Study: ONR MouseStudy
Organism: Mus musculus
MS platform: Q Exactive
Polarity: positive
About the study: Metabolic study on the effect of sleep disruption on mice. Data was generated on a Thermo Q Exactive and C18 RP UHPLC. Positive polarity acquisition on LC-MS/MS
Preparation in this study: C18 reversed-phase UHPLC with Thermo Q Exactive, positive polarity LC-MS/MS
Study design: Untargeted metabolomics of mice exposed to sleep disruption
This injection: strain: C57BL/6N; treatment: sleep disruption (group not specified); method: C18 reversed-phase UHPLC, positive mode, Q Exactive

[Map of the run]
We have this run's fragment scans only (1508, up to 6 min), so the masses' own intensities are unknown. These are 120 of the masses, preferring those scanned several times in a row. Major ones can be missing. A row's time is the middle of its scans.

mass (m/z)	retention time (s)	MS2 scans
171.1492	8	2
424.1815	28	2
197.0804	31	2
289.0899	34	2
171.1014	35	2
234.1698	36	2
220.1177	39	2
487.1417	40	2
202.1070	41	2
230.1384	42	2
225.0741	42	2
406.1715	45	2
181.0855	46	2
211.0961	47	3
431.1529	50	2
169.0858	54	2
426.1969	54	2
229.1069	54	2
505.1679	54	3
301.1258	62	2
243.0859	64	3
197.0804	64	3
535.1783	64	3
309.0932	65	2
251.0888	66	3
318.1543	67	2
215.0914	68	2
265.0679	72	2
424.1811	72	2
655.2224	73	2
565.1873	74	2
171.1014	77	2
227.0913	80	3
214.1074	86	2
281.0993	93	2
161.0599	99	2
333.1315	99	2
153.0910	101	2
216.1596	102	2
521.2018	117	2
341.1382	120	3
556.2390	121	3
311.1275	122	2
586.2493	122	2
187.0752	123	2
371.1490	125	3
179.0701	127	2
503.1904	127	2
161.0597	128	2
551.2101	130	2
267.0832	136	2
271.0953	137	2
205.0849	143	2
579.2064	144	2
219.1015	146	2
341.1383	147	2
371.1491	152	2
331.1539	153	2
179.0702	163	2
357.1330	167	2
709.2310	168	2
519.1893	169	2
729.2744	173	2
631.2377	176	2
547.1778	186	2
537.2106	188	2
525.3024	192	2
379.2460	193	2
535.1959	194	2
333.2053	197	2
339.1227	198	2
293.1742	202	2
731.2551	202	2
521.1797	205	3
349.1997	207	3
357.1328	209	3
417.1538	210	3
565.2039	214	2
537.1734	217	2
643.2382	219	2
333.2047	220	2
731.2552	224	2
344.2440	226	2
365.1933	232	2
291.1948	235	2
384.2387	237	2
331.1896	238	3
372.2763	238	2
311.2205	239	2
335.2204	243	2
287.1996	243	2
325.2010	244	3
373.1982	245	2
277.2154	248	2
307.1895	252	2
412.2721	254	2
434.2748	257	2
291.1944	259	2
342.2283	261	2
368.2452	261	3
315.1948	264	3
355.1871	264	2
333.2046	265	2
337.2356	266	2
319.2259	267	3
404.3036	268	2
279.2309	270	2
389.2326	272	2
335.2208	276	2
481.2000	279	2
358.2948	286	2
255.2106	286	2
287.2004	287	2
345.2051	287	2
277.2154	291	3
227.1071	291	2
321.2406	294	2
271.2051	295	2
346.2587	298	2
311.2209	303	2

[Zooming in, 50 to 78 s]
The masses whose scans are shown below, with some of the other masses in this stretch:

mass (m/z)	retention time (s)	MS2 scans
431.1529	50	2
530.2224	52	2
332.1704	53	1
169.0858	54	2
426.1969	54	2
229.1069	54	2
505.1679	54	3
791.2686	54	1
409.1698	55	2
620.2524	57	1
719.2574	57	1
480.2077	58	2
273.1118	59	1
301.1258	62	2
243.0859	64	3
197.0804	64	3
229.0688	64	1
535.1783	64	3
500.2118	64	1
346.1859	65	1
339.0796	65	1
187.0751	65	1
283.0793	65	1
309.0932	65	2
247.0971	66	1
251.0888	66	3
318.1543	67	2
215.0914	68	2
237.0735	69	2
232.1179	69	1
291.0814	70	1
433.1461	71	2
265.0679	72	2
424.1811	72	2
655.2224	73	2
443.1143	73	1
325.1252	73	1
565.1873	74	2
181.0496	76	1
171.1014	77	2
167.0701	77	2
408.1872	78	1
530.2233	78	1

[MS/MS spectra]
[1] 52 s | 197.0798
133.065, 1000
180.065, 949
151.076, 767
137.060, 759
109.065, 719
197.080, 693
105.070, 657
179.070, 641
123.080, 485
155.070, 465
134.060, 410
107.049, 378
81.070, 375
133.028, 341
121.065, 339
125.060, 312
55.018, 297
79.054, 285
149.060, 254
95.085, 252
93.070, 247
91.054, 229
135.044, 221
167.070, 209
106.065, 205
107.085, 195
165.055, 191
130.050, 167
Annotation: Composition C10H13O4+; not identified further.

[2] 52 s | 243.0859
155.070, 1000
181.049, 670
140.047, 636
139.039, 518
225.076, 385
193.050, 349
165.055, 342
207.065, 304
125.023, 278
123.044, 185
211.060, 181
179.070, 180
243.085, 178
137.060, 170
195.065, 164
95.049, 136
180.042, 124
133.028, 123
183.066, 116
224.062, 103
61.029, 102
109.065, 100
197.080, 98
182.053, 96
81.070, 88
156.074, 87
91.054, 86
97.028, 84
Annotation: Composition C11H15O6+; not identified further. Class: Organooxygen compounds.

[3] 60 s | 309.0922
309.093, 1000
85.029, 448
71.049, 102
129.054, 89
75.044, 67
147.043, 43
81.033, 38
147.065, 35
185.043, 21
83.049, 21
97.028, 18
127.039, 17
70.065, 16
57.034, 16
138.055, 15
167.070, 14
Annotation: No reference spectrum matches. No formula scored well. Fragments with one fitting formula: 85.029 C4H5O2+, 75.044 C3H7O2+, 71.049 C4H7O+.

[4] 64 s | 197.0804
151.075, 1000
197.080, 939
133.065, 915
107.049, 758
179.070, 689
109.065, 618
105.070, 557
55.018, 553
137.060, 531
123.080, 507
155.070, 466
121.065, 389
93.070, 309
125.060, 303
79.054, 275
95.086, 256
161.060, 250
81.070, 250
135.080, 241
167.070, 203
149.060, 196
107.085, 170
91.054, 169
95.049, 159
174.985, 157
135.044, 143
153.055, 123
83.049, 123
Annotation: Composition C10H13O4+; not identified further.

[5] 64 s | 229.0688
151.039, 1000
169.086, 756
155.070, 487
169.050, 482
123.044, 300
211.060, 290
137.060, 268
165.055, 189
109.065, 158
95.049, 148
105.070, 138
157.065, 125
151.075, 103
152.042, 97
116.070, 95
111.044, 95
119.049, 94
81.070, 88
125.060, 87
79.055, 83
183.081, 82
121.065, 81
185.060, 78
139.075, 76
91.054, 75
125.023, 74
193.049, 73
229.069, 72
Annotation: Ion C10H13O6+, likely [M+H]+ of C10H12O6; structure open. A better scan would help confirm this.

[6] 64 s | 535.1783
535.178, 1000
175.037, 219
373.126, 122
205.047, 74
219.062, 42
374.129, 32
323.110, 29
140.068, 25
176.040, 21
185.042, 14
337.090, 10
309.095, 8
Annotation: Composition C24H32NaO12+; not identified further.

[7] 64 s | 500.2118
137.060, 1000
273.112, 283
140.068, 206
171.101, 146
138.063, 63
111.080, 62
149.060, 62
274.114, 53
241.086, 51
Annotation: Ion C23H34NO11+, likely [M+NH4]+ of C23H30O11; structure open.
Chance of each structure for C23H30O11 [M+NH4]+: 12% Hovetrichoside A, COc1cc(C(CO)C(OC2OC(CO)C(O)C(O)C2O)c2ccc(O)c(OC)c2)ccc1O | 11% COc1cc(C(CO)C(O)c2ccc(OC3OC(CO)C(O)C(O)C3O)c(OC)c2)ccc1O | 77% not listed

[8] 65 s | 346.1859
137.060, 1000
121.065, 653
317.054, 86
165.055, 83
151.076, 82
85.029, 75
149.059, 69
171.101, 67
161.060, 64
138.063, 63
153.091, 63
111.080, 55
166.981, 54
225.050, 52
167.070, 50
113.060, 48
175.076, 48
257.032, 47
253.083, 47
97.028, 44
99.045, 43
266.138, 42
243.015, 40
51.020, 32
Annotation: [M+NH4]+ of C16H24O7; a weak lead is Cc1cc(O)c(C(C)C)cc1OC1OC(CO)C(O)C(O)C1O or something close to it. A better scan would help confirm this.

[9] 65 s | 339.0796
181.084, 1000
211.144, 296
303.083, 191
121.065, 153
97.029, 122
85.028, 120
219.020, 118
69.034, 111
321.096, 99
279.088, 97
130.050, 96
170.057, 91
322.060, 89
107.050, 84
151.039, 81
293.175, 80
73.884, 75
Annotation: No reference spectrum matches. Candidate ion formulas, none certain: C12H16N2NaO8+ 0.38. Fragments with one fitting formula: 130.050 C5H8NO3+, 107.050 C7H7O+, 97.029 C5H5O2+, 85.028 C4H5O2+, 69.034 C4H5O+.

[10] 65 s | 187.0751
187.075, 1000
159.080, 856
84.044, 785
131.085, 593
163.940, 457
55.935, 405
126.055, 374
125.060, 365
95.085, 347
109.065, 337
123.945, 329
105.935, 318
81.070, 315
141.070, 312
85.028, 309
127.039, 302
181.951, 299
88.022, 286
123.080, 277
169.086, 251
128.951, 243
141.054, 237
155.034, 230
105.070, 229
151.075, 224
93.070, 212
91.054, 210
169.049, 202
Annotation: Composition C12H11O2+; not identified further.

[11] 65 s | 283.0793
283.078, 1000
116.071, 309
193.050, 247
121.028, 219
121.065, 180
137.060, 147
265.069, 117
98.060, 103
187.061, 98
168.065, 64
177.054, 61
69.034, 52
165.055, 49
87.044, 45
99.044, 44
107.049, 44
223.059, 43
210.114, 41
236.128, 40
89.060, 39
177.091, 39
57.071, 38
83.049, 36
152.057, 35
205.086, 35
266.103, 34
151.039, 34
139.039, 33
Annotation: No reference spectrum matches. No formula scored well. Mass differences fit H2O to 265.069, C2H4O2 to 223.059, C6H10O5 to 121.028. Fragments with one fitting formula: 116.071 C5H10NO2+, 99.044 C5H7O2+, 89.060 C4H9O2+, 87.044 C4H7O2+, 69.034 C4H5O+.

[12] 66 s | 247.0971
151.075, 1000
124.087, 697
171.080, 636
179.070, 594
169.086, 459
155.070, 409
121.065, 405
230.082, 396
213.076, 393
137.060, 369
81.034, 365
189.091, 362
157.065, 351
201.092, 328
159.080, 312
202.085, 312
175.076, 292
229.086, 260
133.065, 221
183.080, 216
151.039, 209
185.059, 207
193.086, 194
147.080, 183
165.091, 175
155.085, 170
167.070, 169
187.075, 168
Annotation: Composition C14H15O4+; not identified further.

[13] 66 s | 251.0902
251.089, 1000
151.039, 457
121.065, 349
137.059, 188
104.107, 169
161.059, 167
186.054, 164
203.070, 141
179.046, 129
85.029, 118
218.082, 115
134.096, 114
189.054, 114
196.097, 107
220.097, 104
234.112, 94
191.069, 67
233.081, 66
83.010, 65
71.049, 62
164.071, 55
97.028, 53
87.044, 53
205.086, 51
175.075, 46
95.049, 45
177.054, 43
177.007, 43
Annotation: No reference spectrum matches. Candidate ion formulas, none certain: C7H16N4O4P+ 0.34. Mass differences fit H2O to 233.081, C2H4O2 to 191.069. Fragments with one fitting formula: 104.107 C5H14NO+, 87.044 C4H7O2+, 85.029 C4H5O2+, 71.049 C4H7O+. Possible markers: 104.107 (choline).

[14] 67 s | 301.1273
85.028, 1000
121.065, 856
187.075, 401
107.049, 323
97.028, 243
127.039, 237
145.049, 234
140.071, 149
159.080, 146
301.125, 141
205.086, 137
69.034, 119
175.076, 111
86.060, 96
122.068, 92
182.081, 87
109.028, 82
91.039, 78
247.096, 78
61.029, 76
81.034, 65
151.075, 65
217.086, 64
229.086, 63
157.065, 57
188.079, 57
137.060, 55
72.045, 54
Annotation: C14H20O7, [M+H]+: Salidroside or an isomer (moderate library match). c1cc(CCOC2OC(CO)C(O)C(O)C2O)ccc1O

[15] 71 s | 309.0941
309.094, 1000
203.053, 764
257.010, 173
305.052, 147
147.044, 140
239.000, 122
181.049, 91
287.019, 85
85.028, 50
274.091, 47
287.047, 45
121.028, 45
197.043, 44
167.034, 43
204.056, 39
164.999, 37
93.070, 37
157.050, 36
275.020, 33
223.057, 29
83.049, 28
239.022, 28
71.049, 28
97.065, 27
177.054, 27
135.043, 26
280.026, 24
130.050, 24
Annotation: Ion C13H18NaO7+, likely [M+Na]+ of C13H18O7; structure open.

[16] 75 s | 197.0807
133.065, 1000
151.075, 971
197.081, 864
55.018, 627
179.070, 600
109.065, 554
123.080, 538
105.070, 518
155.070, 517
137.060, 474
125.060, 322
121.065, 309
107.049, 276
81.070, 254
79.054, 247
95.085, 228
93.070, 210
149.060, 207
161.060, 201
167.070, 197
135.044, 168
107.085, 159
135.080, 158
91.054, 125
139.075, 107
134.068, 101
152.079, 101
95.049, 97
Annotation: Composition C10H13O4+; not identified further.

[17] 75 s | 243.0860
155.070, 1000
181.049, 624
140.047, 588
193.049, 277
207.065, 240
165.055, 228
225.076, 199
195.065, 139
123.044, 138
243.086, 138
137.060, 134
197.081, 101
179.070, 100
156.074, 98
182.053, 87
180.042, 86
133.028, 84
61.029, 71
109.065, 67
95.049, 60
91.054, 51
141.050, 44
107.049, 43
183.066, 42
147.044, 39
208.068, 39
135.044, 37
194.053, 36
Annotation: Ion C11H15O6+, likely [M+H]+ of C11H14O6; structure open. Class: Organooxygen compounds.
Chance of each structure for C11H14O6 [M+H]+: 48% 2,3-dihydroxy-1-(4-hydroxy-3,5-dimethoxyphenyl)propan-1-one, COc1cc(C(=O)C(O)CO)cc(OC)c1O | 4% methyl 2-hydroxy-2-(4-hydroxy-3,5-dimethoxyphenyl)acetate, COC(=O)C(O)c1cc(OC)c(O)c(OC)c1 | 48% not listed

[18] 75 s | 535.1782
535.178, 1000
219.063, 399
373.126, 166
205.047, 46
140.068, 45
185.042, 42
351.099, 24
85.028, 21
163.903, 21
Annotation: Ion formula probably C24H32NaO12+.

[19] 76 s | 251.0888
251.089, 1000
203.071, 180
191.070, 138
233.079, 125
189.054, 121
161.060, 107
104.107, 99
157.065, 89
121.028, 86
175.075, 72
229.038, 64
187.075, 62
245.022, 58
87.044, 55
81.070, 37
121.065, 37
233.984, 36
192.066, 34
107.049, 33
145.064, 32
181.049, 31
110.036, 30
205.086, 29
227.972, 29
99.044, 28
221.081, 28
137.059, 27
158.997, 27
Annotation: Ion C11H16NaO5+, likely [M+Na]+ of C11H16O5; structure open. Another ion of the same compound would help confirm this.

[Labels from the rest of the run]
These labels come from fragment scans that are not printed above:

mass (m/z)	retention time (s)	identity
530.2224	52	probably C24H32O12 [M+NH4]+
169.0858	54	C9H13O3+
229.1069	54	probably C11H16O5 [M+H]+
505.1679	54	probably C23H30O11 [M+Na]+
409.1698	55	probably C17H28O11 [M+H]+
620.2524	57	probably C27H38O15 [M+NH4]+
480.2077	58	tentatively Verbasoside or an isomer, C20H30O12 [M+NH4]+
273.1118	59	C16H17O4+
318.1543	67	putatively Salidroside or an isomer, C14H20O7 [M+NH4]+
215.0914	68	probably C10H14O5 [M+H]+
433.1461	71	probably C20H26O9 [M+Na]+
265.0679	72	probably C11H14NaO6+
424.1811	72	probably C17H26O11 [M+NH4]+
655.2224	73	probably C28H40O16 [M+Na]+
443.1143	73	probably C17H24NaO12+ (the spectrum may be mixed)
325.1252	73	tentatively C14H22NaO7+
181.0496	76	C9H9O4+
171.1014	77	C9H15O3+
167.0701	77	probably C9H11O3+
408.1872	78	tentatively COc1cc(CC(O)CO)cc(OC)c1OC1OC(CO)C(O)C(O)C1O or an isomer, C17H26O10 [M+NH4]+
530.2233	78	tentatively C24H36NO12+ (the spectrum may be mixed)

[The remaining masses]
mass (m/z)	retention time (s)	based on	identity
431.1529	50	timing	probably [M+Na]+ of the molecule that gives 409.1698 (C17H28O11)
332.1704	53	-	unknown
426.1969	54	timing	probably [M+NH4]+ of the molecule that gives 409.1698 (C17H28O11)
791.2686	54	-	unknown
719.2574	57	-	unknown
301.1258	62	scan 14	tentatively Salidroside or an isomer, C14H20O7 [M+H]+
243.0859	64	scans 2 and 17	probably C11H14O6 [M+H]+
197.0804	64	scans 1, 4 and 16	C10H13O4+
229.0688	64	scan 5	probably C10H12O6 [M+H]+
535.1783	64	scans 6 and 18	C24H32NaO12+
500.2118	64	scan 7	probably C23H30O11 [M+NH4]+
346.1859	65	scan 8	tentatively Cc1cc(O)c(C(C)C)cc1OC1OC(CO)C(O)C(O)C1O or an isomer, C16H24O7 [M+NH4]+
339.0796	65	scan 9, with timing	probably [M+K]+ of the molecule that gives 301.1258 (tentatively Salidroside or an isomer)
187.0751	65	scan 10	probably C12H11O2+
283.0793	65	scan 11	unknown
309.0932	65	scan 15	probably C13H18O7 [M+Na]+
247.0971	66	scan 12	C14H15O4+
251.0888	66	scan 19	probably C11H16O5 [M+Na]+
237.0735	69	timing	probably [M+Na]+ of the molecule that gives 215.0914 (C10H14O5)
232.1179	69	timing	probably [M+NH4]+ of the molecule that gives 215.0914 (C10H14O5)
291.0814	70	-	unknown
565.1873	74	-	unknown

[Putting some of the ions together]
- At 55 s, 3 masses probably come from one molecule, C17H28O11: 409.1698 [M+H]+, 431.1529 [M+Na]+ and 426.1969 [M+NH4]+.
- At 62 s, 2 masses probably come from one molecule, tentatively Salidroside or an isomer (C14H20O7): 301.1258 [M+H]+ and 339.0796 [M+K]+.
- At 68 s, 3 masses probably come from one molecule, C10H14O5: 215.0914 [M+H]+, 237.0735 [M+Na]+ and 232.1179 [M+NH4]+.